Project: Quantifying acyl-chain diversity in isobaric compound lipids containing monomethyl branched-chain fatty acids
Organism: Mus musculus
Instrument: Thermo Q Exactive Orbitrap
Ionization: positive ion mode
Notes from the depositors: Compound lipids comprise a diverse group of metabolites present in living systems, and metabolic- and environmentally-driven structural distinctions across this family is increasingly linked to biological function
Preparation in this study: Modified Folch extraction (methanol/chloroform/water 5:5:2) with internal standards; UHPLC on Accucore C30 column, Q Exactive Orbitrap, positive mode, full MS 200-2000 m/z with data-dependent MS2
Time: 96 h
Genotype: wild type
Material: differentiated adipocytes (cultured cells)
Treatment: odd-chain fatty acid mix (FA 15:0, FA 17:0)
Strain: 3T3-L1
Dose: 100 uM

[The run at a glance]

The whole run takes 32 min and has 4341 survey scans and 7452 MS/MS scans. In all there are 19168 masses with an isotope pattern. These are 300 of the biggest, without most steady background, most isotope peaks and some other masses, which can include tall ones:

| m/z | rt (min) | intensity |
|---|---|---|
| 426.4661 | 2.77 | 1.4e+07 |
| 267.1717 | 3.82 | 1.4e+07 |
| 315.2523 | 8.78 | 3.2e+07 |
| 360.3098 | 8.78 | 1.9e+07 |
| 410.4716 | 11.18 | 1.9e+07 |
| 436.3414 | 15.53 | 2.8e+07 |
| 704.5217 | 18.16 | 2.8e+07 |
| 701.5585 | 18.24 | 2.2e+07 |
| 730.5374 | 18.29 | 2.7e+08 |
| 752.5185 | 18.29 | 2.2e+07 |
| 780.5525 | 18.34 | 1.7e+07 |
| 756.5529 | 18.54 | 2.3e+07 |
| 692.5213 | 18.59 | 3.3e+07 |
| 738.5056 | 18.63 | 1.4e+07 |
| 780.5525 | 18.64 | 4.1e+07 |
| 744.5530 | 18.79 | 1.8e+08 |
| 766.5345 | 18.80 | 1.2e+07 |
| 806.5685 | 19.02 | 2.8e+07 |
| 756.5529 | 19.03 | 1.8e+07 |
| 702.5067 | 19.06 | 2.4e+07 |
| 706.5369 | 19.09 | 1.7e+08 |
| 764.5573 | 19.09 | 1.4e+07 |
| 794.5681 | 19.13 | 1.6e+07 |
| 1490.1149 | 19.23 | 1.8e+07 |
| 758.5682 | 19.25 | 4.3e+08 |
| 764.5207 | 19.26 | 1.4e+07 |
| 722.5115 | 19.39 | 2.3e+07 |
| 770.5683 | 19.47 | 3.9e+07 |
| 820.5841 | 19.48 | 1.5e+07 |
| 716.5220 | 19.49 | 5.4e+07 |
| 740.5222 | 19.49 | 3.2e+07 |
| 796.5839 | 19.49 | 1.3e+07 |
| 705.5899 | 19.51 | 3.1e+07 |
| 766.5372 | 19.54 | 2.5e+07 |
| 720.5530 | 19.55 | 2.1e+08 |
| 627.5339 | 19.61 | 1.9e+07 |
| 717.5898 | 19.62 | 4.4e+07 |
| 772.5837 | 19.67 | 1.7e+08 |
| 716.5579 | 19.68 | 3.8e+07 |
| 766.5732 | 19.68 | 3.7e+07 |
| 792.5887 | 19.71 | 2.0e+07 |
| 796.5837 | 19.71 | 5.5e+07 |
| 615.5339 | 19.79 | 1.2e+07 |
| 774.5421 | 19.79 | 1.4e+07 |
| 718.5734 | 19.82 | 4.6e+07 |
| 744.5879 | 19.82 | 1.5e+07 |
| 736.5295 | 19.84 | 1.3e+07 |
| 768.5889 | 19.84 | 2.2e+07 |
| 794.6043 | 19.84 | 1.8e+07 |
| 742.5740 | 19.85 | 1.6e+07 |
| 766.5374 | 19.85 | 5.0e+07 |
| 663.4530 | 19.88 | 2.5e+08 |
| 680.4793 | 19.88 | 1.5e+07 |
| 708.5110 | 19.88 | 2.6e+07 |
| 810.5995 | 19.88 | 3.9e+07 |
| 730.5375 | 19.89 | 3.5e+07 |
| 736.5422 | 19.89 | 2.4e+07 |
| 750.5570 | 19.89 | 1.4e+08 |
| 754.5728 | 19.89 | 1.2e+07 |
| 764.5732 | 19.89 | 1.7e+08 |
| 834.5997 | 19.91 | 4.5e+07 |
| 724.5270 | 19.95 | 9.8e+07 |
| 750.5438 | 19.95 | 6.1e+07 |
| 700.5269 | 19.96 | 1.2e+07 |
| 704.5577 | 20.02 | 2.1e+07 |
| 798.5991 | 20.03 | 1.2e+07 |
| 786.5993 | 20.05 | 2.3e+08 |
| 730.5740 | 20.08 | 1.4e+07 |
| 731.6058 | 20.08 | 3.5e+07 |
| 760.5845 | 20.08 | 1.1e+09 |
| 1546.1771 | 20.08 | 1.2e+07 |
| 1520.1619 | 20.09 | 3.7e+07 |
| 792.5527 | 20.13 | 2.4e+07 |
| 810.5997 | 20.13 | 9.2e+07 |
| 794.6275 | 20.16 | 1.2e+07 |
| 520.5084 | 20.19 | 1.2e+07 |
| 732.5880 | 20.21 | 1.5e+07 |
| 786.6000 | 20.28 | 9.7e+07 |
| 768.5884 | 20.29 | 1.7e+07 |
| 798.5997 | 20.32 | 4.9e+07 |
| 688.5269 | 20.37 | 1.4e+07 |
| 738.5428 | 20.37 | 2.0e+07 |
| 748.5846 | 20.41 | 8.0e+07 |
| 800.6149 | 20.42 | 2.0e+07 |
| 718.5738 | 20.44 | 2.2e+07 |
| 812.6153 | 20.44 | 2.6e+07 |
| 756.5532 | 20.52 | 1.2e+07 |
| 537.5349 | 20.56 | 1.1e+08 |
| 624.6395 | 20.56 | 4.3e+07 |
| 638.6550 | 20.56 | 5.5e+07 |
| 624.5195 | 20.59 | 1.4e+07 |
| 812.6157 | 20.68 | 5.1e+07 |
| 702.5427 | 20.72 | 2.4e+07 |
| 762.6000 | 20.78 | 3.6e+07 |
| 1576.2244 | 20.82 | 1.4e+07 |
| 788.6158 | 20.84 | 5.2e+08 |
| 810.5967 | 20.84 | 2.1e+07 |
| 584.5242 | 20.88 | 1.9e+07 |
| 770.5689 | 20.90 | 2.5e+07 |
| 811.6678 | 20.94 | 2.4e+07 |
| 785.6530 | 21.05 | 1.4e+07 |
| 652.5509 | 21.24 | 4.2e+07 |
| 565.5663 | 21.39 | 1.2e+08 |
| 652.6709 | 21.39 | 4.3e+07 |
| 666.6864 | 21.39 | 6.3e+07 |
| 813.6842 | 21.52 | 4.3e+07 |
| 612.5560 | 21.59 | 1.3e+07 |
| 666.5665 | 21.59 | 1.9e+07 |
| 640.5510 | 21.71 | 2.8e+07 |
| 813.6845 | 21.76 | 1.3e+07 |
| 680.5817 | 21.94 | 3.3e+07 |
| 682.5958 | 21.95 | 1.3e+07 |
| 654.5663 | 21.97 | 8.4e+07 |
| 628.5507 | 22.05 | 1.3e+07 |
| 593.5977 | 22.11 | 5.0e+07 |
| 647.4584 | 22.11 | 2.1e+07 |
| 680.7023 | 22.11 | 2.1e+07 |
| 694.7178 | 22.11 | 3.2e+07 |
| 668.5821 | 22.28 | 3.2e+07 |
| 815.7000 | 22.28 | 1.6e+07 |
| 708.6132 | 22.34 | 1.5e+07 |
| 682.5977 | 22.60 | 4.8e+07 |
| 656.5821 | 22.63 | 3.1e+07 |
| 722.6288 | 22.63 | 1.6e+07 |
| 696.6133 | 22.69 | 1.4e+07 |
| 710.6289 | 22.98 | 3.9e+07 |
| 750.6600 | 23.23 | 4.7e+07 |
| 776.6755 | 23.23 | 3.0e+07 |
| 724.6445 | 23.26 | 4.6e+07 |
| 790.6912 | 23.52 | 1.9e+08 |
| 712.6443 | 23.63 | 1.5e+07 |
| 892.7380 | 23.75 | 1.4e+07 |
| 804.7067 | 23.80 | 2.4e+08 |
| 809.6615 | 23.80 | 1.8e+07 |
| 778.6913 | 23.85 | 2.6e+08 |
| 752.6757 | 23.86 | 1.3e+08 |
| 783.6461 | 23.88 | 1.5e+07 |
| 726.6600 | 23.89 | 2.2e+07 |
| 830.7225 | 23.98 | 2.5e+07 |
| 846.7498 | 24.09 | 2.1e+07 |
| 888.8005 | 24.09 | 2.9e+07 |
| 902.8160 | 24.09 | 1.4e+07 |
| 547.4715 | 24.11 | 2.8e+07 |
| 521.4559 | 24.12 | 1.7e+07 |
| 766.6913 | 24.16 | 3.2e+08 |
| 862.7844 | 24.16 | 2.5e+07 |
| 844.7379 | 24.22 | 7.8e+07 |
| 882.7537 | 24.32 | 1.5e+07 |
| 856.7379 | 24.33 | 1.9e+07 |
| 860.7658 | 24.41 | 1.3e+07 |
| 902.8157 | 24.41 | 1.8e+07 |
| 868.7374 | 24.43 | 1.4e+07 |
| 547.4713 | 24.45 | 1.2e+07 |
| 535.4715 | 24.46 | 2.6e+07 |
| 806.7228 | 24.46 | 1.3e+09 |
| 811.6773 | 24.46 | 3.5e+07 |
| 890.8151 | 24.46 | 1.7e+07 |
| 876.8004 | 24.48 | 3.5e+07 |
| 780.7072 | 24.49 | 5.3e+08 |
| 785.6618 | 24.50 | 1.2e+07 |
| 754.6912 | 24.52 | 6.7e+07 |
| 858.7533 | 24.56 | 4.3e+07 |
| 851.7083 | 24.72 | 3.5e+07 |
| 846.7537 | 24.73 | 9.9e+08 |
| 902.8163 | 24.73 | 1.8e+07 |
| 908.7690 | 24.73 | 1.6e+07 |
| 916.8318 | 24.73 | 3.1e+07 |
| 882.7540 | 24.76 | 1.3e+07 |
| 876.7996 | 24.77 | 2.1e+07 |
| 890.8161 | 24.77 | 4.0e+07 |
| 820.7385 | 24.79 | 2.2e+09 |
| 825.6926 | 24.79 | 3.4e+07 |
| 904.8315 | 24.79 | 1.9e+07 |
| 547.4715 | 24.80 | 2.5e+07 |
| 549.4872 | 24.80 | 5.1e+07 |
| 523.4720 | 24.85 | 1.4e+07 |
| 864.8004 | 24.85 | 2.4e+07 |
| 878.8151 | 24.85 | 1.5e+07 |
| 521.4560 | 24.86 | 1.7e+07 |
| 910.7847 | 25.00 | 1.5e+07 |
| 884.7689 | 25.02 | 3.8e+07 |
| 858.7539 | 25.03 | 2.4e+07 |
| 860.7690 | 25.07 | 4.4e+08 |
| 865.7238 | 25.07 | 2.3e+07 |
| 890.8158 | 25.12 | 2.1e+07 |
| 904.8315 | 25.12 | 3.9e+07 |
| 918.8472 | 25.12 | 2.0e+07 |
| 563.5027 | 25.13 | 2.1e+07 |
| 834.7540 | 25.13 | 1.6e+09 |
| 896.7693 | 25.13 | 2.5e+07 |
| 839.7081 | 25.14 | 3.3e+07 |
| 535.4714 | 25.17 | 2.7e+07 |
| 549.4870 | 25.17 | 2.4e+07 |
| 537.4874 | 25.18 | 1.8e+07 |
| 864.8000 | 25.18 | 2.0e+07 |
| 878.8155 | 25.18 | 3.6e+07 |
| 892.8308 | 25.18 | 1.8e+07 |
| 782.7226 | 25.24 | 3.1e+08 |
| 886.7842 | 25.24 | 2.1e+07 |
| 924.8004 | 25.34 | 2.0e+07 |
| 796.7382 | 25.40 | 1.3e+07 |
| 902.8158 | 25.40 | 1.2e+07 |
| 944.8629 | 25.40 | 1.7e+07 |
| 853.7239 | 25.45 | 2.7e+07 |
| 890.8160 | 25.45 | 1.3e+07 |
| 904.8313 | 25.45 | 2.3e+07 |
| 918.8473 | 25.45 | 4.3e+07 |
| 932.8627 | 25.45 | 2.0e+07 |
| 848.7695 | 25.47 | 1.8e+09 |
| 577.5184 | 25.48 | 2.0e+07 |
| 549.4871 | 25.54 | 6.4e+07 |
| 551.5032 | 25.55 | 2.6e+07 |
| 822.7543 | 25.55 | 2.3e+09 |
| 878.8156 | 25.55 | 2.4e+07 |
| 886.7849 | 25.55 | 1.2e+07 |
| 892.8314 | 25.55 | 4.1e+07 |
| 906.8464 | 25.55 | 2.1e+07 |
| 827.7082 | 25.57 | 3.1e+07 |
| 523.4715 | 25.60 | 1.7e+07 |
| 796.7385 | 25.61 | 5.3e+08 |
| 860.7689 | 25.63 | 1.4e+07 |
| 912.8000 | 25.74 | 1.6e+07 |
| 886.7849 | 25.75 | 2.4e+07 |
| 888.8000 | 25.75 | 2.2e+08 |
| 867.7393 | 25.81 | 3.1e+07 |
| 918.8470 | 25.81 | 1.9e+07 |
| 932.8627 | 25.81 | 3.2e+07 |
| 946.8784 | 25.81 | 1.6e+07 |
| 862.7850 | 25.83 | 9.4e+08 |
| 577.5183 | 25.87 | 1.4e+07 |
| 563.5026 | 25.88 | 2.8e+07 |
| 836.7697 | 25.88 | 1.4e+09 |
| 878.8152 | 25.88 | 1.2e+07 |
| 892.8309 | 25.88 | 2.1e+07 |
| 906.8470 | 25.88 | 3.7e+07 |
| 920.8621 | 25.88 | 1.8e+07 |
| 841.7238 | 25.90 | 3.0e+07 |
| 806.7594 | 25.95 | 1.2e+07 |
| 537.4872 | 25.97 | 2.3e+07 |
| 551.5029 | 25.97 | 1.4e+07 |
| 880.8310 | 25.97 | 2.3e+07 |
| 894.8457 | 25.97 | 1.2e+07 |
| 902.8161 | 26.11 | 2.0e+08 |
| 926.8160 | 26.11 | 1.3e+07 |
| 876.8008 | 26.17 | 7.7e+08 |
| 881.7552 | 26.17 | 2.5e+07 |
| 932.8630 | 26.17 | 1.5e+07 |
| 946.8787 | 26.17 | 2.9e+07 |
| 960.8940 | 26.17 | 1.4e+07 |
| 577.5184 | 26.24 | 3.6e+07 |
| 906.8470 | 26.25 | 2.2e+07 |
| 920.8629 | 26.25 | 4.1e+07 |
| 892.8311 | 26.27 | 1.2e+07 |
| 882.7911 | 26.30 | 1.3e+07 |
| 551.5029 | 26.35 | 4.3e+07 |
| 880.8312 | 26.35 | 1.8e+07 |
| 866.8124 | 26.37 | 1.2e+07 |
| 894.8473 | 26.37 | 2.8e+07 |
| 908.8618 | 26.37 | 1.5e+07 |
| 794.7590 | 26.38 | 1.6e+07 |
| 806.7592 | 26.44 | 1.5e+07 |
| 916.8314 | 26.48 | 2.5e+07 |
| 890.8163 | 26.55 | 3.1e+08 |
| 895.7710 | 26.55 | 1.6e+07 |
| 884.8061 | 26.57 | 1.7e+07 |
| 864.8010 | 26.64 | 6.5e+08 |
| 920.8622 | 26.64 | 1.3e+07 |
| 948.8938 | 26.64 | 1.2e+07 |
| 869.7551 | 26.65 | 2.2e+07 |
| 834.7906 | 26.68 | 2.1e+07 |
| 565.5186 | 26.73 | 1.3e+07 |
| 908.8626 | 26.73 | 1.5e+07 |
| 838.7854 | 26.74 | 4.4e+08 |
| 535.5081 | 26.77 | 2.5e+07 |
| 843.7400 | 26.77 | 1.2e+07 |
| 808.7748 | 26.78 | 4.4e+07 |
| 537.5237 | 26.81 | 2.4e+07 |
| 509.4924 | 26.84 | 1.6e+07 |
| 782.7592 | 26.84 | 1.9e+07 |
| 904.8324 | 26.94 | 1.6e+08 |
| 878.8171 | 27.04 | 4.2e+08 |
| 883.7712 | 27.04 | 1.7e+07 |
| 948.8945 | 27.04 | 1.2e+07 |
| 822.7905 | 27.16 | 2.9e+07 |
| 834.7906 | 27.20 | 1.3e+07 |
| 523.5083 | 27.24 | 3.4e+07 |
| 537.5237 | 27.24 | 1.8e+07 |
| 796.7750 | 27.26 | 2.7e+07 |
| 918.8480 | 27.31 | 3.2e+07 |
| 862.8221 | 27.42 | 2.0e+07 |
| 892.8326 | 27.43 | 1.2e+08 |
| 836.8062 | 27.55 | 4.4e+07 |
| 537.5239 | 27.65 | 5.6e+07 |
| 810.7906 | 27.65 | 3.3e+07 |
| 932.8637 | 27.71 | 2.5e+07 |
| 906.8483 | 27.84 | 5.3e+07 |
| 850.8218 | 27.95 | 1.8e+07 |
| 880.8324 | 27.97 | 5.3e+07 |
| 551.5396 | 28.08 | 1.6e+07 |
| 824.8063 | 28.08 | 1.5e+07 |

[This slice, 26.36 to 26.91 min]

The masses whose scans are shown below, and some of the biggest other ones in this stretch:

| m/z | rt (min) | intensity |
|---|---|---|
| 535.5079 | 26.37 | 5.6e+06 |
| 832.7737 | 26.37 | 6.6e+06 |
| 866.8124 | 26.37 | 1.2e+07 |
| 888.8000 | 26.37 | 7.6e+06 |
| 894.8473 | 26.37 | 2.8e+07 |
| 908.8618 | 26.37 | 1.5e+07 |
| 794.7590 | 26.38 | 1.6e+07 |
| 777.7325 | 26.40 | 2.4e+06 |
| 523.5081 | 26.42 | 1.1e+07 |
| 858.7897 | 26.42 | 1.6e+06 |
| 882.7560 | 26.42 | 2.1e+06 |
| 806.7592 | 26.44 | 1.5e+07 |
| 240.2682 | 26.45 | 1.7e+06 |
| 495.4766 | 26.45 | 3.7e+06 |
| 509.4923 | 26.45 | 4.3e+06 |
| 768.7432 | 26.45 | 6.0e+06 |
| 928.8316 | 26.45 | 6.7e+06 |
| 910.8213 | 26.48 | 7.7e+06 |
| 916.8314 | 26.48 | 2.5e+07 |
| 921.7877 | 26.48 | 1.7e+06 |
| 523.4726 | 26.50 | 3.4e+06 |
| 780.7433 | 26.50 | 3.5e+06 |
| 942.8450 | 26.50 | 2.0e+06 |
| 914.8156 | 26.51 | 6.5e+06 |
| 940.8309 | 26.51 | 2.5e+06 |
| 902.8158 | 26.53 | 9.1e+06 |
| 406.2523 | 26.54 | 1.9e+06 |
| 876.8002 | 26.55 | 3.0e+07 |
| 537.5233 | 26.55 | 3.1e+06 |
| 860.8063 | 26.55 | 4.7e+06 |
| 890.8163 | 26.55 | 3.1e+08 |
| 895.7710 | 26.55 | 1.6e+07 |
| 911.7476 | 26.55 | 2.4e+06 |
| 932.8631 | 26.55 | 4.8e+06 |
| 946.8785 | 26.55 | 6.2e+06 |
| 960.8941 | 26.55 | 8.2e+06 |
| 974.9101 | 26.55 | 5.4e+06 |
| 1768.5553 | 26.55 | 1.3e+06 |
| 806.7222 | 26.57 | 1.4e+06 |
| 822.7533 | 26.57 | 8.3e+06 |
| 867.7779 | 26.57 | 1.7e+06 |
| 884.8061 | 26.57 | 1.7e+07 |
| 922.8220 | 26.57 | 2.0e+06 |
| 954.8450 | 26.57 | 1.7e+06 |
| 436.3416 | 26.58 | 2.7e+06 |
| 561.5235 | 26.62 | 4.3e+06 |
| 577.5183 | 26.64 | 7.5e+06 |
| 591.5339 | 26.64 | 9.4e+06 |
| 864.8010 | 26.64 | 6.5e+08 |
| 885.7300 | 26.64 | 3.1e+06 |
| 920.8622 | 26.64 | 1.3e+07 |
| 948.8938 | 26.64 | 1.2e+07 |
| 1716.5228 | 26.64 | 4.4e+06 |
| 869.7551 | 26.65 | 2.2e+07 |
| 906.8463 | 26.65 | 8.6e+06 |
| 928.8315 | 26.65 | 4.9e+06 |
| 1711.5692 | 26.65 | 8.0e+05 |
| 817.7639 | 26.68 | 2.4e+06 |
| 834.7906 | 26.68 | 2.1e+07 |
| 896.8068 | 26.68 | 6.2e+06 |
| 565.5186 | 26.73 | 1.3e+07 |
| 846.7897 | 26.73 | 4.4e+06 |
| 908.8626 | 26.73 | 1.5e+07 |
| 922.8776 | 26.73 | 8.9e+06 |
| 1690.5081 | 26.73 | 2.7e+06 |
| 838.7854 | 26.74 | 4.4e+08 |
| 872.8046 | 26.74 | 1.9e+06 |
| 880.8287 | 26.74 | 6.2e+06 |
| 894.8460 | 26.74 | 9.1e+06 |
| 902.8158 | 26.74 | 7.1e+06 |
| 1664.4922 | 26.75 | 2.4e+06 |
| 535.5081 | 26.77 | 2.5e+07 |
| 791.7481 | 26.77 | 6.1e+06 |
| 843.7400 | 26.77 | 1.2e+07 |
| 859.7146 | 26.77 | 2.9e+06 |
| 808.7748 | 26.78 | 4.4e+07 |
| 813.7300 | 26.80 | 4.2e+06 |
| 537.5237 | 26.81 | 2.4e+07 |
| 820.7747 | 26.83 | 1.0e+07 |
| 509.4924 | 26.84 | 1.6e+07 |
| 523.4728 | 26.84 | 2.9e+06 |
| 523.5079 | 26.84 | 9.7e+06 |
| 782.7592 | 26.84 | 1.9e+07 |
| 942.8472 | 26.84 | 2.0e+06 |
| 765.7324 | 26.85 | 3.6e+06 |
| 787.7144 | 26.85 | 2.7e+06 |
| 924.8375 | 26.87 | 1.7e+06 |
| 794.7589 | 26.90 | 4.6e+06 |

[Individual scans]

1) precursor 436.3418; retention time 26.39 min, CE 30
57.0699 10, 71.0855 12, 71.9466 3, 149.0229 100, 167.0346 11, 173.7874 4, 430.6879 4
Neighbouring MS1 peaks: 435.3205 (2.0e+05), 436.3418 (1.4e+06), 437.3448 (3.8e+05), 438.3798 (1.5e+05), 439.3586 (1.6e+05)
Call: Likely formula C26H42O4 ([M+NH4]+, ion C26H46NO4+). Likely class: Benzene and substituted derivatives.
Assigned peaks: m/z 57.0699 C4H9+ | m/z 71.0855 C5H11+ | m/z 149.0229 C8H5O3+
Possible structures for C26H42O4 [M+NH4]+ (probability): Dinonyl phthalate, CCCCCCCCCOC(=O)c1ccccc1C(=O)OCCCCCCCCC, p=0.11 | Octyl decyl phthalate, CCCCCCCCCCOC(=O)c1ccccc1C(=O)OCCCCCCCC, p=0.05 | 1-O-heptyl 2-O-undecyl benzene-1,2-dicarboxylate, CCCCCCCCCCCOC(=O)c1ccccc1C(=O)OCCCCCCC, p=0.04 | bis(2-ethylheptyl) benzene-1,2-dicarboxylate, CCCCCC(CC)COC(=O)c1ccccc1C(=O)OCC(CC)CCCCC, p=0.03 | not listed, p=0.77

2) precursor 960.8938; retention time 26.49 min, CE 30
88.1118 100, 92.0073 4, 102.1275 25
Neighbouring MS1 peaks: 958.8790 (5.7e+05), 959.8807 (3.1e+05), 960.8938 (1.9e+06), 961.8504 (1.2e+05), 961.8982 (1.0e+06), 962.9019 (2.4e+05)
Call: Ion formula probably C61H118NO6+.

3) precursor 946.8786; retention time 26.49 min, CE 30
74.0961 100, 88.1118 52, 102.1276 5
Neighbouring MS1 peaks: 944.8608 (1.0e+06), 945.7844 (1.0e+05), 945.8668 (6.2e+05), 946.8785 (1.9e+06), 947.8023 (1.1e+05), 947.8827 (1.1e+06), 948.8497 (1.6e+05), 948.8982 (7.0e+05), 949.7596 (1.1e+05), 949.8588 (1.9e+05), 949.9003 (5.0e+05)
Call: Ion formula probably C60H116NO6+.

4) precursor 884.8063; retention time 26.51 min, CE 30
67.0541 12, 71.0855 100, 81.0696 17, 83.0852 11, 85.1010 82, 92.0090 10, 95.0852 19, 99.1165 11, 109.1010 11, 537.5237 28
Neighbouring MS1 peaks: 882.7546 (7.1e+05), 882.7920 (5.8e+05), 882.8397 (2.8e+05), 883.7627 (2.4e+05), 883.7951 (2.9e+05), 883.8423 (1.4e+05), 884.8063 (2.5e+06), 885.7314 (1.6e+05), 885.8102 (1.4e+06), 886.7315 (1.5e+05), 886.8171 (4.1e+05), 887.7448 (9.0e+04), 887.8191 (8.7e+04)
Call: Ion formula probably C57H106NO5+.
Assigned peaks: m/z 67.0541 C5H7+ | m/z 71.0855 C5H11+ | m/z 81.0696 C6H9+ | m/z 83.0852 C6H11+ | m/z 85.1010 C6H13+ | m/z 95.0852 C7H11+ | m/z 99.1165 C7H15+ | m/z 109.1010 C8H13+ | m/z 537.5237 C35H69O3+

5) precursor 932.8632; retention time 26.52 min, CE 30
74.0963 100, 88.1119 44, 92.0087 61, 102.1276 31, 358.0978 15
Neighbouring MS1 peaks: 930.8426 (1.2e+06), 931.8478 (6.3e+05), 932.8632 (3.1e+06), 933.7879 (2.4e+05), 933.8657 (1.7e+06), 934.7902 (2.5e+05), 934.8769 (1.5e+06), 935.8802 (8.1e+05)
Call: Ion formula probably C59H114NO6+.

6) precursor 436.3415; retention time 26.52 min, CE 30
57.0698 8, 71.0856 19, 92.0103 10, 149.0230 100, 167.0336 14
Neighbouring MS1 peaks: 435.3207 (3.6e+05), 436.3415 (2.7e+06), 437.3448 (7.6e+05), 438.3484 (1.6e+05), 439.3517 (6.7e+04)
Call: Likely formula C26H42O4 ([M+NH4]+, ion C26H46NO4+). Likely class: Benzene and substituted derivatives.
Assigned peaks: m/z 57.0698 C4H9+ | m/z 71.0856 C5H11+ | m/z 149.0230 C8H5O3+ | m/z 167.0336 C8H7O4+
Possible structures for C26H42O4 [M+NH4]+ (probability): Dinonyl phthalate, CCCCCCCCCOC(=O)c1ccccc1C(=O)OCCCCCCCCC, p=0.11 | Octyl decyl phthalate, CCCCCCCCCCOC(=O)c1ccccc1C(=O)OCCCCCCCC, p=0.05 | 1-O-heptyl 2-O-undecyl benzene-1,2-dicarboxylate, CCCCCCCCCCCOC(=O)c1ccccc1C(=O)OCCCCCCC, p=0.04 | bis(2-ethylheptyl) benzene-1,2-dicarboxylate, CCCCCC(CC)COC(=O)c1ccccc1C(=O)OCC(CC)CCCCC, p=0.03 | not listed, p=0.77

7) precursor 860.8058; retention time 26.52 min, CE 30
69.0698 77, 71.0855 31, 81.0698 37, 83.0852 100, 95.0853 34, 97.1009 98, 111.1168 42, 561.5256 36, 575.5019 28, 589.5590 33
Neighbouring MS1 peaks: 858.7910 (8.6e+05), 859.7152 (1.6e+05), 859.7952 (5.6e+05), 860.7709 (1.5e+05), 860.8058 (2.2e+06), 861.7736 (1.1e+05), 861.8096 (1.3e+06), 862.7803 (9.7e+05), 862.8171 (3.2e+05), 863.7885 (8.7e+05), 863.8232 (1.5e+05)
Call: Likely formula C55H102O5 ([M+NH4]+, ion C55H106NO5+).
Assigned peaks: m/z 69.0698 C5H9+ | m/z 71.0855 C5H11+ | m/z 81.0698 C6H9+ | m/z 83.0852 C6H11+ | m/z 95.0853 C7H11+ | m/z 97.1009 C7H13+ | m/z 111.1168 C8H15+ | m/z 575.5019 C37H67O4+

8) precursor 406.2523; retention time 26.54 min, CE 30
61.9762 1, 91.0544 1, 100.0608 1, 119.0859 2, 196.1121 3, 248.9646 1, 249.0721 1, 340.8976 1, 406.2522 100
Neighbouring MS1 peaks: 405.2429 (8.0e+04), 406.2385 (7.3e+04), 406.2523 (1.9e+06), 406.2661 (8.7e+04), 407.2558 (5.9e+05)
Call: [M+H]+ of C30H31N, probably diAMS, CC(C)(c1ccccc1)c1ccc(Nc2ccc(C(C)(C)c3ccccc3)cc2)cc1.
Assigned peaks: m/z 91.0544 C7H7+ | m/z 119.0859 C9H11+ (piece *C(C)(C)c1ccccc1) | m/z 196.1121 C14H14N+ | m/z 406.2522 C30H32N+ (precursor)
Possible structures for C30H31N [M+H]+ (probability): diAMS, CC(C)(c1ccccc1)c1ccc(Nc2ccc(C(C)(C)c3ccccc3)cc2)cc1, p=0.80 | CC(C)(c1ccccc1)c1ccc(Nc2cccc(C(C)(C)c3ccccc3)c2)cc1, p=0.09 | CC(C)(c1ccccc1)c1cccc(Nc2cccc(C(C)(C)c3ccccc3)c2)c1, p=0.03 | not listed, p=0.08

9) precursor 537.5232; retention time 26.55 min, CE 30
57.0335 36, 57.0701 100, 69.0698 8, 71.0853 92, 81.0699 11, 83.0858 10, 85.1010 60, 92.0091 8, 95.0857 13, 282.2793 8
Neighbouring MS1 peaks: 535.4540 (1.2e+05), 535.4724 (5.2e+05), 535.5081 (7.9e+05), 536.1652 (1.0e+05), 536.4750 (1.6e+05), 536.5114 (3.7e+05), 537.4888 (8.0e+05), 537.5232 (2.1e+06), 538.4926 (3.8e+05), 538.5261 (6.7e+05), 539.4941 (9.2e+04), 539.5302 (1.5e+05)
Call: Comes out with scan 4, which has this ion among its fragments, so it may be a piece formed before the scan. Going by this scan only: Ion formula probably C35H69O3+.
Assigned peaks: m/z 57.0335 C3H5O+ | m/z 57.0701 C4H9+ | m/z 69.0698 C5H9+ | m/z 71.0853 C5H11+ | m/z 81.0699 C6H9+ | m/z 83.0858 C6H11+ | m/z 85.1010 C6H13+ | m/z 95.0857 C7H11+

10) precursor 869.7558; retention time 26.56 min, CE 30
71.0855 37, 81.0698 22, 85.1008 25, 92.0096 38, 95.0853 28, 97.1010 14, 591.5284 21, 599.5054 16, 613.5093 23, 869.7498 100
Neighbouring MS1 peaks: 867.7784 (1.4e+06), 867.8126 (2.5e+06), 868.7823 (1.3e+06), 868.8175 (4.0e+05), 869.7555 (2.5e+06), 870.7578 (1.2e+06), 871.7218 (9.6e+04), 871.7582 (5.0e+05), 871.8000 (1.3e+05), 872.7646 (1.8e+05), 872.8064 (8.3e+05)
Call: Ion formula probably C54H102NaO6+.
Assigned peaks: m/z 71.0855 C5H11+ | m/z 81.0698 C6H9+ | m/z 85.1008 C6H13+ | m/z 95.0853 C7H11+ | m/z 97.1010 C7H13+ | m/z 869.7498 C54H102NaO6+ (precursor)

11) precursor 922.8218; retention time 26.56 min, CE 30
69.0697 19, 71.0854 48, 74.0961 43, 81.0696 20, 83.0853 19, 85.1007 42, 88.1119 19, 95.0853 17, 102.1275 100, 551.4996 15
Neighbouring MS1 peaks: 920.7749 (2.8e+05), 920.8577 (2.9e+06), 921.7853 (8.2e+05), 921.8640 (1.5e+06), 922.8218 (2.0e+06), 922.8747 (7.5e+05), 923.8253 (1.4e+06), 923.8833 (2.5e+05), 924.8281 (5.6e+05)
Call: Ion formula probably C60H108NO5+. Another ion of the same compound would help confirm this.
Assigned peaks: m/z 69.0697 C5H9+ | m/z 71.0854 C5H11+ | m/z 74.0961 C4H12N+ | m/z 81.0696 C6H9+ | m/z 83.0853 C6H11+ | m/z 85.1007 C6H13+ | m/z 88.1119 C5H14N+ | m/z 95.0853 C7H11+ | m/z 102.1275 C6H16N+

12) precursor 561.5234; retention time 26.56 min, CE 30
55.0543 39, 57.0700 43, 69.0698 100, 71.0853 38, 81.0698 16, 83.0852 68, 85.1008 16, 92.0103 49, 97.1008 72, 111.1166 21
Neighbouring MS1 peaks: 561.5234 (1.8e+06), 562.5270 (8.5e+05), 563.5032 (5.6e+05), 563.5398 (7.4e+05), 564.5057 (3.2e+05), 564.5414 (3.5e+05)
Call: Ion formula probably C37H69O3+. Another ion of the same compound would help confirm this.
Assigned peaks: m/z 55.0543 C4H7+ | m/z 57.0700 C4H9+ | m/z 69.0698 C5H9+ | m/z 71.0853 C5H11+ | m/z 81.0698 C6H9+ | m/z 83.0852 C6H11+ | m/z 85.1008 C6H13+ | m/z 97.1008 C7H13+ | m/z 111.1166 C8H15+

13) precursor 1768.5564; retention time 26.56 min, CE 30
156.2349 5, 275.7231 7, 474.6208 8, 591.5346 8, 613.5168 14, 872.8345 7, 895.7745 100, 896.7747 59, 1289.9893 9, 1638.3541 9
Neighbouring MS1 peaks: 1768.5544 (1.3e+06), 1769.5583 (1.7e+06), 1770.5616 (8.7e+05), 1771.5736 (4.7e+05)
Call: Ion formula probably C112H208NaO12+. Another ion of the same compound would help confirm this. Much of the strong signal is not assigned to this ion.

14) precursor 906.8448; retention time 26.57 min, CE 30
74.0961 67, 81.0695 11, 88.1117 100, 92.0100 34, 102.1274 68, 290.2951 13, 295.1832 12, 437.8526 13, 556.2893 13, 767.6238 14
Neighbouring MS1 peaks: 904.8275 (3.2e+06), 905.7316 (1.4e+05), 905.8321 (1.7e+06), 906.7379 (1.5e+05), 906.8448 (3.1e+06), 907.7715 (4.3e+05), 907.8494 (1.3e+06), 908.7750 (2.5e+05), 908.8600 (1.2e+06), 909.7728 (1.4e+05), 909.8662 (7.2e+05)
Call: Ion formula probably C57H112NO6+.
Assigned peaks: m/z 81.0695 C6H9+

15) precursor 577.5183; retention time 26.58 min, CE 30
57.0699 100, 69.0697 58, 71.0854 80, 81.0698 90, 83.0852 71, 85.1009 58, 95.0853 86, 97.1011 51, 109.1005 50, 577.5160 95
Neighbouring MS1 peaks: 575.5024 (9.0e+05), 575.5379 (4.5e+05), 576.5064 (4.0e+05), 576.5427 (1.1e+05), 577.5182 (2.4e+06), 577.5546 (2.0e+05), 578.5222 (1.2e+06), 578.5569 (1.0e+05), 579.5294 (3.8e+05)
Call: The ion is C37H69O4+.
Assigned peaks: m/z 57.0699 C4H9+ | m/z 69.0697 C5H9+ | m/z 71.0854 C5H11+ | m/z 81.0698 C6H9+ | m/z 83.0852 C6H11+ | m/z 85.1009 C6H13+ | m/z 95.0853 C7H11+ | m/z 97.1011 C7H13+ | m/z 109.1005 C8H13+ | m/z 577.5160 C37H69O4+ (precursor)

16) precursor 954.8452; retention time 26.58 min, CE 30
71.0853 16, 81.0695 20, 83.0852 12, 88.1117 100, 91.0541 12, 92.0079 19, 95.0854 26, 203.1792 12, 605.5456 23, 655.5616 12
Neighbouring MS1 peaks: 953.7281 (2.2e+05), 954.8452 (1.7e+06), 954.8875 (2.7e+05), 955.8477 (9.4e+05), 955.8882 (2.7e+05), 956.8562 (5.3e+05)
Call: The ion is C61H112NO6+. Likely class: Glycerolipids. A better scan would help confirm this.
Assigned peaks: m/z 71.0853 C5H11+ | m/z 81.0695 C6H9+ | m/z 83.0852 C6H11+ | m/z 91.0541 C7H7+ | m/z 95.0854 C7H11+ | m/z 203.1792 C15H23+

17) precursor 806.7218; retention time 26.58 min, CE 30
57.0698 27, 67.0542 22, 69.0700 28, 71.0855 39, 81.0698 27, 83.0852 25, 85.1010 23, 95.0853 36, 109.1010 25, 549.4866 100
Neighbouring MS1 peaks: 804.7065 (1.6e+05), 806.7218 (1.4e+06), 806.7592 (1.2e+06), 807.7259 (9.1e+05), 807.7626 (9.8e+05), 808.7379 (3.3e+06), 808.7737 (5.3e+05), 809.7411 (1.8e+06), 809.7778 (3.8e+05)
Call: Likely formula C50H92O6 ([M+NH4]+, ion C50H96NO6+).
Assigned peaks: m/z 57.0698 C4H9+ | m/z 67.0542 C5H7+ | m/z 69.0700 C5H9+ | m/z 71.0855 C5H11+ | m/z 81.0698 C6H9+ | m/z 83.0852 C6H11+ | m/z 85.1010 C6H13+ | m/z 95.0853 C7H11+ | m/z 109.1010 C8H13+ | m/z 549.4866 C35H65O4+

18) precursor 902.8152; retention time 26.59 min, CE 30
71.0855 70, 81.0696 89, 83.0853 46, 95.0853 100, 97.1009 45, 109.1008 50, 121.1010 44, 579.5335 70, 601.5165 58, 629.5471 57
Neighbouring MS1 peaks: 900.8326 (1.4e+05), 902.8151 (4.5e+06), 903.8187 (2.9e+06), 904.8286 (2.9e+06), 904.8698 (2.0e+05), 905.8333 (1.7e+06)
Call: Level 3: TG 54:3 | C57H104O6 | [M+NH4]+.
Assigned peaks: m/z 71.0855 C5H11+ | m/z 81.0696 C6H9+ | m/z 83.0853 C6H11+ | m/z 95.0853 C7H11+ | m/z 97.1009 C7H13+ | m/z 109.1008 C8H13+ | m/z 121.1010 C9H13+ | m/z 579.5335 C37H71O4+ | m/z 601.5165 C39H69O4+ | m/z 629.5471 C41H73O4+

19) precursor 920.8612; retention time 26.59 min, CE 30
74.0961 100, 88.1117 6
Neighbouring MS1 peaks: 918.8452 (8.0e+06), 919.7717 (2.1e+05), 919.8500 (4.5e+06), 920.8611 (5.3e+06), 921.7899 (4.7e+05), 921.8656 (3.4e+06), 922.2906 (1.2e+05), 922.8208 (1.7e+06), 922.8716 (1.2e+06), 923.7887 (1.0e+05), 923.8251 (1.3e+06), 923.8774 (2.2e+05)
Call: Ion formula probably C58H114NO6+.

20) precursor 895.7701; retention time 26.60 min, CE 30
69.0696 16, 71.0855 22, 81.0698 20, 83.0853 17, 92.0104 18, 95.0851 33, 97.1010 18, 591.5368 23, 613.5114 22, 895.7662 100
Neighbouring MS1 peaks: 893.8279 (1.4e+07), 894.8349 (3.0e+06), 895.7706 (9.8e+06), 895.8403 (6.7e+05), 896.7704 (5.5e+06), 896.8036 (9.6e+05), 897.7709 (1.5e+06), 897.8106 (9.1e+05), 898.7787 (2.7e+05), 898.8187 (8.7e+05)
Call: Likely formula C56H104O6 ([M+Na]+, ion C56H104NaO6+).
Assigned peaks: m/z 69.0696 C5H9+ | m/z 71.0855 C5H11+ | m/z 81.0698 C6H9+ | m/z 83.0853 C6H11+ | m/z 95.0851 C7H11+ | m/z 97.1010 C7H13+ | m/z 895.7662 C56H104NaO6+ (precursor)

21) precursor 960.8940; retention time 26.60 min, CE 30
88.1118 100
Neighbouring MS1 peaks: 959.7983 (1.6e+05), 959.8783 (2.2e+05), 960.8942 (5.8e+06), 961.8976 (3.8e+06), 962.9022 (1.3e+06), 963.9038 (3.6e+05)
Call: Ion formula probably C61H118NO6+.

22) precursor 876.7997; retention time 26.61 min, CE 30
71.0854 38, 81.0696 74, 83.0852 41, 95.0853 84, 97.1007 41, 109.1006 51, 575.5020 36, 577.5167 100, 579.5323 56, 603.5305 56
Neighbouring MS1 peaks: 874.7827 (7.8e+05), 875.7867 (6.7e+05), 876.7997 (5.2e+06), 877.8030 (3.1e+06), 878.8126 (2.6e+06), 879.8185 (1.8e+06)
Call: Lipid: TG 52:2 (C55H102O6, [M+NH4]+).
Assigned peaks: m/z 71.0854 C5H11+ | m/z 81.0696 C6H9+ | m/z 83.0852 C6H11+ | m/z 95.0853 C7H11+ | m/z 97.1007 C7H13+ | m/z 109.1006 C8H13+ | m/z 575.5020 C37H67O4+ | m/z 577.5167 C37H69O4+ | m/z 579.5323 C37H71O4+

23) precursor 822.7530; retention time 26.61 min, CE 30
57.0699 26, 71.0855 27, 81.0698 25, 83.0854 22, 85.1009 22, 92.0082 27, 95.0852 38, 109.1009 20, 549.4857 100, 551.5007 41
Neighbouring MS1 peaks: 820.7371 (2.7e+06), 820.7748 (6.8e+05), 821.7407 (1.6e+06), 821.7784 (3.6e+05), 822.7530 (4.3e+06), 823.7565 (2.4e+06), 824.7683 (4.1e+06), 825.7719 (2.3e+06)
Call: [M+NH4]+ of TG 48:1, C51H96O6 (rule-based lipid annotation).
Assigned peaks: m/z 57.0699 C4H9+ | m/z 71.0855 C5H11+ | m/z 81.0698 C6H9+ | m/z 83.0854 C6H11+ | m/z 85.1009 C6H13+ | m/z 95.0852 C7H11+ | m/z 109.1009 C8H13+ | m/z 549.4857 C35H65O4+ | m/z 551.5007 C35H67O4+

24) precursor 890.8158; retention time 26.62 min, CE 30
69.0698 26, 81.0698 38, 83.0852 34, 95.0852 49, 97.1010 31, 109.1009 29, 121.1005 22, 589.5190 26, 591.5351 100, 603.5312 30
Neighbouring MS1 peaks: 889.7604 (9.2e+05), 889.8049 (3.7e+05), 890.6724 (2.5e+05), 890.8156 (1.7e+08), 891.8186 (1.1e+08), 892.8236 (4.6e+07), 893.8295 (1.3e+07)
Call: Appears at about the same time as scan 20, and the two masses fit one molecule, C56H104O6, as [M+Na]+ there and [M+NH4]+ here. Lipid: TG 53:2 (C56H104O6, [M+NH4]+).
Assigned peaks: m/z 69.0698 C5H9+ | m/z 81.0698 C6H9+ | m/z 83.0852 C6H11+ | m/z 95.0852 C7H11+ | m/z 97.1010 C7H13+ | m/z 109.1009 C8H13+ | m/z 121.1005 C9H13+ | m/z 589.5190 C38H69O4+ | m/z 591.5351 C38H71O4+ | m/z 603.5312 C39H71O4+

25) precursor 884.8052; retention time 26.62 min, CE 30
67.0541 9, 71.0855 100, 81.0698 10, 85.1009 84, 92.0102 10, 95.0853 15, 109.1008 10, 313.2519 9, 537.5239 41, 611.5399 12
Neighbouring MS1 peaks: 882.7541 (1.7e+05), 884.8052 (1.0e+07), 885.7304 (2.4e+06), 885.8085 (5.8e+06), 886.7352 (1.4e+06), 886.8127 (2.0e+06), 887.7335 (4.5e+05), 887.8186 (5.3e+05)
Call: Ion formula probably C57H106NO5+.
Assigned peaks: m/z 67.0541 C5H7+ | m/z 71.0855 C5H11+ | m/z 81.0698 C6H9+ | m/z 85.1009 C6H13+ | m/z 95.0853 C7H11+ | m/z 109.1008 C8H13+ | m/z 313.2519 C22H33O+ | m/z 537.5239 C35H69O3+ | m/z 611.5399 C41H71O3+

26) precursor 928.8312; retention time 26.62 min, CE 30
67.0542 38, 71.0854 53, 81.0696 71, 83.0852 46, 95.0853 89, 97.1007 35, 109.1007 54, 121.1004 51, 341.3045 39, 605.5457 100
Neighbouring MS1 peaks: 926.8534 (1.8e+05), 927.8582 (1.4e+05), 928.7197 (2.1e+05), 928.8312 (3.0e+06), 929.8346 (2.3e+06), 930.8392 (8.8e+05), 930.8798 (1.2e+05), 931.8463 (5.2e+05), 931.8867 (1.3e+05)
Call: Ion formula probably C57H111NNaO6+. Another ion of the same compound would help confirm this.
Assigned peaks: m/z 67.0542 C5H7+ | m/z 71.0854 C5H11+ | m/z 81.0696 C6H9+ | m/z 83.0852 C6H11+ | m/z 95.0853 C7H11+ | m/z 97.1007 C7H13+ | m/z 109.1007 C8H13+ | m/z 121.1004 C9H13+ | m/z 341.3045 C21H41O3+ | m/z 605.5457 C37H74NaO4+

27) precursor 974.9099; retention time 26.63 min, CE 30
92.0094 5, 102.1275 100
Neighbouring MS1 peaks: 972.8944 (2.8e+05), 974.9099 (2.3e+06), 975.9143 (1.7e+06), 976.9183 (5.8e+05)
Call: Ion formula probably C62H120NO6+.

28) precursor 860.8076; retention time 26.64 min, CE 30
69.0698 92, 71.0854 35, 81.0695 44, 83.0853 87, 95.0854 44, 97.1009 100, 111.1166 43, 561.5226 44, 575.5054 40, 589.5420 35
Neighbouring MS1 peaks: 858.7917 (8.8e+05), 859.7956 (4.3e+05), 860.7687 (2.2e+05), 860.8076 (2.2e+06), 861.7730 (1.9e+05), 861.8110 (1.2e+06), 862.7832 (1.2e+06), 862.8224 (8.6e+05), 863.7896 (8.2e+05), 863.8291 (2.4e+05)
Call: Ion formula probably C55H106NO5+. Likely class: Glycerolipids.
Assigned peaks: m/z 69.0698 C5H9+ | m/z 71.0854 C5H11+ | m/z 81.0695 C6H9+ | m/z 83.0853 C6H11+ | m/z 95.0854 C7H11+ | m/z 97.1009 C7H13+ | m/z 111.1166 C8H15+ | m/z 561.5226 C37H69O3+ | m/z 589.5420 C38H71NO3+•

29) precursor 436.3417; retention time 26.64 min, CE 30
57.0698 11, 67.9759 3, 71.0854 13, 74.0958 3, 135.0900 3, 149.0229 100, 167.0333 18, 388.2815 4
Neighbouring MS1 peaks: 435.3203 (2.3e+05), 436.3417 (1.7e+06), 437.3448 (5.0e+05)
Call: Likely formula C26H42O4 ([M+NH4]+, ion C26H46NO4+). Likely class: Benzene and substituted derivatives.
Assigned peaks: m/z 57.0698 C4H9+ | m/z 71.0854 C5H11+ | m/z 149.0229 C8H5O3+ | m/z 167.0333 C8H7O4+
Possible structures for C26H42O4 [M+NH4]+ (probability): Dinonyl phthalate, CCCCCCCCCOC(=O)c1ccccc1C(=O)OCCCCCCCCC, p=0.11 | Octyl decyl phthalate, CCCCCCCCCCOC(=O)c1ccccc1C(=O)OCCCCCCCC, p=0.05 | 1-O-heptyl 2-O-undecyl benzene-1,2-dicarboxylate, CCCCCCCCCCCOC(=O)c1ccccc1C(=O)OCCCCCCC, p=0.04 | bis(2-ethylheptyl) benzene-1,2-dicarboxylate, CCCCCC(CC)COC(=O)c1ccccc1C(=O)OCC(CC)CCCCC, p=0.03 | not listed, p=0.77

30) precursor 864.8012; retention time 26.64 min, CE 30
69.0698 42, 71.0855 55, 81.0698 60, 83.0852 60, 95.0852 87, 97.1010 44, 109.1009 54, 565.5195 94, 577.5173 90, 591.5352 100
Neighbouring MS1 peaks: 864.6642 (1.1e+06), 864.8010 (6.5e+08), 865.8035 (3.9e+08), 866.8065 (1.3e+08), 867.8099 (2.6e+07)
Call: Elutes with scan 10, and the two masses fit one molecule, C54H102O6, as [M+Na]+ there and [M+NH4]+ here. [M+NH4]+ of TG 51:1, C54H102O6 (rule-based lipid annotation). Sum composition; the individual chains are not resolved.
Assigned peaks: m/z 69.0698 C5H9+ | m/z 71.0855 C5H11+ | m/z 81.0698 C6H9+ | m/z 83.0852 C6H11+ | m/z 95.0852 C7H11+ | m/z 97.1010 C7H13+ | m/z 109.1009 C8H13+ | m/z 565.5195 C36H69O4+ | m/z 577.5173 C37H69O4+ | m/z 591.5352 C38H71O4+

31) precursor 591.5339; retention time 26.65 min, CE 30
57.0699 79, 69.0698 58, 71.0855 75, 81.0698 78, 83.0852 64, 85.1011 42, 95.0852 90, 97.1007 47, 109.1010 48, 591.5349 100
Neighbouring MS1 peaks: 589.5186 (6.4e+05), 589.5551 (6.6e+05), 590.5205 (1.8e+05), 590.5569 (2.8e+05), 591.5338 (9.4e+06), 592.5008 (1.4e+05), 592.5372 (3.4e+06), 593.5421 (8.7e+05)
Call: Comes out with scan 30, whose fragments include this mass, so it may be a piece formed before the scan. Going by this scan only: The ion is C38H71O4+.
Assigned peaks: m/z 57.0699 C4H9+ | m/z 69.0698 C5H9+ | m/z 71.0855 C5H11+ | m/z 81.0698 C6H9+ | m/z 83.0852 C6H11+ | m/z 85.1011 C6H13+ | m/z 95.0852 C7H11+ | m/z 97.1007 C7H13+ | m/z 109.1010 C8H13+ | m/z 591.5349 C38H71O4+ (precursor)

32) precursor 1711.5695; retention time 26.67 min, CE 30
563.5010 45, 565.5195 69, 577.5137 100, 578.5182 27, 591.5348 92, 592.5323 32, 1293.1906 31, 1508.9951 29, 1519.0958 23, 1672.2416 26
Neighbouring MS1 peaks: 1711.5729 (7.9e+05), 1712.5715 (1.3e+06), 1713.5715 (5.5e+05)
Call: Appears at about the same time as scan 30, and together they fit one molecule, C54H102O6, as [M+NH4]+ there and [2M+NH4]+ here. So this ion is probably C108H208NO12+.

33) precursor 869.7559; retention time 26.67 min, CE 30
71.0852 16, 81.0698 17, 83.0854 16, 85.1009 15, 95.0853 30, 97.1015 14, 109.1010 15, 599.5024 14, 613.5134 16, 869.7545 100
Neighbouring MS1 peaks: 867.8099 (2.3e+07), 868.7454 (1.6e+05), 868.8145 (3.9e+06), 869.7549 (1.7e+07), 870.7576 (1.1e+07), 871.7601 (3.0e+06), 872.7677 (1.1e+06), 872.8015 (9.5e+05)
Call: Elutes with scan 30, and together they fit one molecule, C54H102O6, as [M+NH4]+ there and [M+Na]+ here. The ion is then C54H102NaO6+.
Assigned peaks: m/z 71.0852 C5H11+ | m/z 81.0698 C6H9+ | m/z 83.0854 C6H11+ | m/z 85.1009 C6H13+ | m/z 95.0853 C7H11+ | m/z 97.1015 C7H13+ | m/z 109.1010 C8H13+ | m/z 613.5134 C38H70NaO4+ | m/z 869.7545 C54H102NaO6+ (precursor)

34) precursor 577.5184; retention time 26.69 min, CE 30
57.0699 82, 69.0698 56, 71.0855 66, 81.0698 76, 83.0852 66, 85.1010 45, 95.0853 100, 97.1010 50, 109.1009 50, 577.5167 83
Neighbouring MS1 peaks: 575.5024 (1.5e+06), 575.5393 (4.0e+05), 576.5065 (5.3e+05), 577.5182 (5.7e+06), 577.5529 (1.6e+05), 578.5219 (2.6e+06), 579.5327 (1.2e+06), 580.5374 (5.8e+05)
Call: The ion is C37H69O4+. Likely class: Glycerolipids.
Assigned peaks: m/z 57.0699 C4H9+ | m/z 69.0698 C5H9+ | m/z 71.0855 C5H11+ | m/z 81.0698 C6H9+ | m/z 83.0852 C6H11+ | m/z 85.1010 C6H13+ | m/z 95.0853 C7H11+ | m/z 97.1010 C7H13+ | m/z 109.1009 C8H13+ | m/z 577.5167 C37H69O4+ (precursor)

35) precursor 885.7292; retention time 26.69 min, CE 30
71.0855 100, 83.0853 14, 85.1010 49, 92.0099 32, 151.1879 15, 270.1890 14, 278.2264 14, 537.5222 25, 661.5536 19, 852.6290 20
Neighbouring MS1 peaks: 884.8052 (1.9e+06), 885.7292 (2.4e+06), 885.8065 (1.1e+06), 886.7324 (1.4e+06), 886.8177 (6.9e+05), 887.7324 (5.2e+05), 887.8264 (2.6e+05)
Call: Elutes with scan 30, and together they fit one molecule, C54H102O6, as [M+NH4]+ there and [M+K]+ here. That would make the ion C54H102KO6+.
Assigned peaks: m/z 71.0855 C5H11+ | m/z 83.0853 C6H11+ | m/z 85.1010 C6H13+ | m/z 537.5222 C35H69O3+ | m/z 661.5536 C40H78KO4+

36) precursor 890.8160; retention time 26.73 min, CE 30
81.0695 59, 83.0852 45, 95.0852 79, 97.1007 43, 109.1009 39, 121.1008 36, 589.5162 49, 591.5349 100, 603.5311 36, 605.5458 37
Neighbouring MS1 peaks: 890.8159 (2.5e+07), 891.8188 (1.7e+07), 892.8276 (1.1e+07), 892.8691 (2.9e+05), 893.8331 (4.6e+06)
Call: Elutes with scan 20, and the two masses fit one molecule, C56H104O6, as [M+Na]+ there and [M+NH4]+ here. The ion is then C56H108NO6+.
Assigned peaks: m/z 81.0695 C6H9+ | m/z 83.0852 C6H11+ | m/z 95.0852 C7H11+ | m/z 97.1007 C7H13+ | m/z 109.1009 C8H13+ | m/z 121.1008 C9H13+ | m/z 589.5162 C38H69O4+ | m/z 591.5349 C38H71O4+ | m/z 603.5311 C39H71O4+

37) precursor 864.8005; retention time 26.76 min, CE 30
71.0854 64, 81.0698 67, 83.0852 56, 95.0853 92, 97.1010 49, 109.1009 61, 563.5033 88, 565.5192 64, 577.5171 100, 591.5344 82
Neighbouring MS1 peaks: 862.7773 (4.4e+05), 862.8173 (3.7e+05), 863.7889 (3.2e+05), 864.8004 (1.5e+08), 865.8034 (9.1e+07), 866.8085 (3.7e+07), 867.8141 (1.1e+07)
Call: Comes out with scan 10, and the two masses fit one molecule, C54H102O6, as [M+Na]+ there and [M+NH4]+ here. Level 3: TG 51:1 | C54H102O6 | [M+NH4]+.
Assigned peaks: m/z 71.0854 C5H11+ | m/z 81.0698 C6H9+ | m/z 83.0852 C6H11+ | m/z 95.0853 C7H11+ | m/z 97.1010 C7H13+ | m/z 109.1009 C8H13+ | m/z 563.5033 C36H67O4+ | m/z 565.5192 C36H69O4+ | m/z 577.5171 C37H69O4+ | m/z 591.5344 C38H71O4+

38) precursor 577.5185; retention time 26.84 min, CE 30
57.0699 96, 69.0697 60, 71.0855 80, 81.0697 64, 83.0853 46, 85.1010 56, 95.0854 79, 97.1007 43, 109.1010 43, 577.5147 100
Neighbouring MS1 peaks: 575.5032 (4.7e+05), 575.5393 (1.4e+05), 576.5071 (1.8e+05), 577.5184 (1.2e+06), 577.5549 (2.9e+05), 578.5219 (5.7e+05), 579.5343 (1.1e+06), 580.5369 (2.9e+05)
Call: The ion is C37H69O4+. Likely class: Glycerolipids.
Assigned peaks: m/z 57.0699 C4H9+ | m/z 69.0697 C5H9+ | m/z 71.0855 C5H11+ | m/z 81.0697 C6H9+ | m/z 83.0853 C6H11+ | m/z 85.1010 C6H13+ | m/z 95.0854 C7H11+ | m/z 97.1007 C7H13+ | m/z 109.1010 C8H13+ | m/z 577.5147 C37H69O4+ (precursor)

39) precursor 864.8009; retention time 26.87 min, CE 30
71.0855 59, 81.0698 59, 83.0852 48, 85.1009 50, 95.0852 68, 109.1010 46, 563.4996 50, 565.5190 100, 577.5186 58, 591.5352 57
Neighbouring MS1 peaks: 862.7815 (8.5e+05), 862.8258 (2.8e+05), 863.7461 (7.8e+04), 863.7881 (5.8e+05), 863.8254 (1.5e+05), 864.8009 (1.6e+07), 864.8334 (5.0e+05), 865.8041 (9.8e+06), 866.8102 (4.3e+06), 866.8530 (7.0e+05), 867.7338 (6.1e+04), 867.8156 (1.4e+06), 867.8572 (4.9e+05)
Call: This mass peaks at the same time as that of scan 10, and the two masses fit one molecule, C54H102O6, as [M+Na]+ there and [M+NH4]+ here. That would make the ion C54H106NO6+.
Assigned peaks: m/z 71.0855 C5H11+ | m/z 81.0698 C6H9+ | m/z 83.0852 C6H11+ | m/z 85.1009 C6H13+ | m/z 95.0852 C7H11+ | m/z 109.1010 C8H13+ | m/z 565.5190 C36H69O4+ | m/z 577.5186 C37H69O4+ | m/z 591.5352 C38H71O4+

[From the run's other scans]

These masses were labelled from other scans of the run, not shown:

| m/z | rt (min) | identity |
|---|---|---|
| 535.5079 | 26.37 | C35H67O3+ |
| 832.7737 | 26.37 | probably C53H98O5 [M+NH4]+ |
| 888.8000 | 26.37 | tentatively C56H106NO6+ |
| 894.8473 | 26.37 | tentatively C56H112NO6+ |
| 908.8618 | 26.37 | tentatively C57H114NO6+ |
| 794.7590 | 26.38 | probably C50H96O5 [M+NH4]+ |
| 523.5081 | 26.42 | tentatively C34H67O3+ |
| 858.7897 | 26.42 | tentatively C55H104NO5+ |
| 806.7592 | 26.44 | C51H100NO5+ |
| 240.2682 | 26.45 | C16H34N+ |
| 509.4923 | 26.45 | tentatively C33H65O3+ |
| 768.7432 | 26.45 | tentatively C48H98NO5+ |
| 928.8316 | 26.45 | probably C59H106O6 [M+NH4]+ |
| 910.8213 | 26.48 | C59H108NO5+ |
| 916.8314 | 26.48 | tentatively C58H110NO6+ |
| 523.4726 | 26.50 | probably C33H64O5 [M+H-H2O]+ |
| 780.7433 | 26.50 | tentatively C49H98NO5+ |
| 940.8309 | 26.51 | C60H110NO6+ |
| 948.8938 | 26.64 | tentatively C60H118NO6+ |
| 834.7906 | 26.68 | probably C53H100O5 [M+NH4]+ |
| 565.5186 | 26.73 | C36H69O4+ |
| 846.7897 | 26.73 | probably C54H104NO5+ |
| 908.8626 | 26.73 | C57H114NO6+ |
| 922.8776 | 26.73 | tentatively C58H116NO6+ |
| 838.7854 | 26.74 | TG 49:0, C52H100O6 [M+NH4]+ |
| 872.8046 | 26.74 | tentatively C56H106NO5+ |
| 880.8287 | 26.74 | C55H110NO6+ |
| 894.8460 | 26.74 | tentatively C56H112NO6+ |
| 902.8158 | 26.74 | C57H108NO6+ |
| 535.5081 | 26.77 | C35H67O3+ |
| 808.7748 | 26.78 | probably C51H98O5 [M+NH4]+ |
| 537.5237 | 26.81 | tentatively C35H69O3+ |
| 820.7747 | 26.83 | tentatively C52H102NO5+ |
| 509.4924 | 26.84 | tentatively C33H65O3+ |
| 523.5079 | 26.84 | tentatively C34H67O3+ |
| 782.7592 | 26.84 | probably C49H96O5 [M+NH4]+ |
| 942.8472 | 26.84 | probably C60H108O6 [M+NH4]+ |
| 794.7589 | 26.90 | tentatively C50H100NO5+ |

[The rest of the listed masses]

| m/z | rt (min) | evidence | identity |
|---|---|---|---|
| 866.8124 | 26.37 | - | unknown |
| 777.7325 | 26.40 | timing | probably [M+H]+ of the molecule that gives 794.7590 (C50H96O5) |
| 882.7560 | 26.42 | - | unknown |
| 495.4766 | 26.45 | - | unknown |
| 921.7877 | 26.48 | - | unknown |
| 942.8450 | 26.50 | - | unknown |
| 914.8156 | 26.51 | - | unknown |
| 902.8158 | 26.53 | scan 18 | TG 54:3, C57H104O6 [M+NH4]+ |
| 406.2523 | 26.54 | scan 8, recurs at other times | likely diAMS, C30H31N [M+H]+, usually a lab contaminant (perhaps background, or a peak's tail) |
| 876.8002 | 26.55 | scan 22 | TG 52:2, C55H102O6 [M+NH4]+ |
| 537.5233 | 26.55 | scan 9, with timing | C35H69O3+, probably an in-source fragment of the molecule that gives 884.8061 (tentatively C57H106NO5+) |
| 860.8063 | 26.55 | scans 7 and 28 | probably C55H102O5 [M+NH4]+ |
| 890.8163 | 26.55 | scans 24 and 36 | TG 53:2, C56H104O6 [M+NH4]+ |
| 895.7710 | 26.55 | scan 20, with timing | probably [M+Na]+ of the molecule that gives 890.8163 (TG 53:2) |
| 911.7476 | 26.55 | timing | probably [M+K]+ of the molecule that gives 890.8163 (TG 53:2) |
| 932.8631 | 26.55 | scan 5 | tentatively C59H114NO6+ |
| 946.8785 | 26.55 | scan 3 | tentatively C60H116NO6+ |
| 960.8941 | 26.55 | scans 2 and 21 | tentatively C61H118NO6+ |
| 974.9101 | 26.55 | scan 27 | tentatively C62H120NO6+ |
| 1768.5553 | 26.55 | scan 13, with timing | probably [2M+Na]+ of the molecule that gives 890.8163 (TG 53:2) |
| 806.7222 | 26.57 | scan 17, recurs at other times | probably C50H92O6 [M+NH4]+ (perhaps background, or a peak's tail) |
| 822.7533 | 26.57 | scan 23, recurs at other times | TG 48:1, C51H96O6 [M+NH4]+ (perhaps background, or a peak's tail) |
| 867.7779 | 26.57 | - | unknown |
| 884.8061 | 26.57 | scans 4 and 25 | tentatively C57H106NO5+ |
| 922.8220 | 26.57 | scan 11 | tentatively C60H108NO5+ |
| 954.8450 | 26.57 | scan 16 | probably C61H112NO6+ |
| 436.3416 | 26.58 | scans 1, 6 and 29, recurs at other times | probably C26H42O4 [M+NH4]+ (perhaps background, or a peak's tail) |
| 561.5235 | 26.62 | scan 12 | tentatively C37H69O3+ |
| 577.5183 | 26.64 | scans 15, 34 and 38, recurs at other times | C37H69O4+ (perhaps background, or a peak's tail) |
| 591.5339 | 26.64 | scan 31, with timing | C38H71O4+, probably an in-source fragment of the molecule that gives 864.8010 (TG 51:1) |
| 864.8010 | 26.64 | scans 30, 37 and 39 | TG 51:1, C54H102O6 [M+NH4]+ |
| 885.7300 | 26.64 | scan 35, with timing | probably [M+K]+ of the molecule that gives 864.8010 (TG 51:1) |
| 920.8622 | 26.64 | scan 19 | tentatively C58H114NO6+ |
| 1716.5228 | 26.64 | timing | probably [2M+Na]+ of the molecule that gives 864.8010 (TG 51:1) |
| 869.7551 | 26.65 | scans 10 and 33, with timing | probably [M+Na]+ of the molecule that gives 864.8010 (TG 51:1) |
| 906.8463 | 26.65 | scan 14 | tentatively C57H112NO6+ |
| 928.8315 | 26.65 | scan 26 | tentatively C57H111NNaO6+ |
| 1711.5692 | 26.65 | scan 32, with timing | probably [2M+NH4]+ of the molecule that gives 864.8010 (TG 51:1) |
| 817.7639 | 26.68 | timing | probably [M+H]+ of the molecule that gives 834.7906 (C53H100O5) |
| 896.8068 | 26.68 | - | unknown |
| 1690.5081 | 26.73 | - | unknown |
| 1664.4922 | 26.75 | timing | probably [2M+Na]+ of the molecule that gives 838.7854 (TG 49:0) |
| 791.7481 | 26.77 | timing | probably [M+H]+ of the molecule that gives 808.7748 (C51H98O5) |
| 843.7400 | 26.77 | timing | probably [M+Na]+ of the molecule that gives 838.7854 (TG 49:0) |
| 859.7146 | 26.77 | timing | probably [M+K]+ of the molecule that gives 838.7854 (TG 49:0) |
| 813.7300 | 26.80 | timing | probably [M+Na]+ of the molecule that gives 808.7748 (C51H98O5) |
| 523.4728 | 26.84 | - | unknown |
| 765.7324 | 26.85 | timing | probably [M+H]+ of the molecule that gives 782.7592 (C49H96O5) |
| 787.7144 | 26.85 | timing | probably [M+Na]+ of the molecule that gives 782.7592 (C49H96O5) |
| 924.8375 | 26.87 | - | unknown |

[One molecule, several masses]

- At 26.38 min, 2 masses probably come from one molecule, C50H96O5: 794.7590 [M+NH4]+ and 777.7325 [M+H]+.
- At 26.55 min, 4 masses probably come from one molecule, TG 53:2 (C56H104O6): 890.8163 [M+NH4]+, 895.7710 [M+Na]+, 911.7476 [M+K]+ and 1768.5553 [2M+Na]+.
- At 26.64 min, 6 masses probably come from one molecule, TG 51:1 (C54H102O6): 864.8010 [M+NH4]+, 869.7551 [M+Na]+, 885.7300 [M+K]+, 1716.5228 [2M+Na]+, 1711.5692 [2M+NH4]+ and 591.5339 fragment.
- At 26.68 min, 2 masses probably come from one molecule, C53H100O5: 834.7906 [M+NH4]+ and 817.7639 [M+H]+.
- At 26.74 min, 4 masses probably come from one molecule, TG 49:0 (C52H100O6): 838.7854 [M+NH4]+, 843.7400 [M+Na]+, 859.7146 [M+K]+ and 1664.4922 [2M+Na]+.
- At 26.78 min, 3 masses probably come from one molecule, C51H98O5: 808.7748 [M+NH4]+, 791.7481 [M+H]+ and 813.7300 [M+Na]+.
- At 26.84 min, 3 masses probably come from one molecule, C49H96O5: 782.7592 [M+NH4]+, 765.7324 [M+H]+ and 787.7144 [M+Na]+.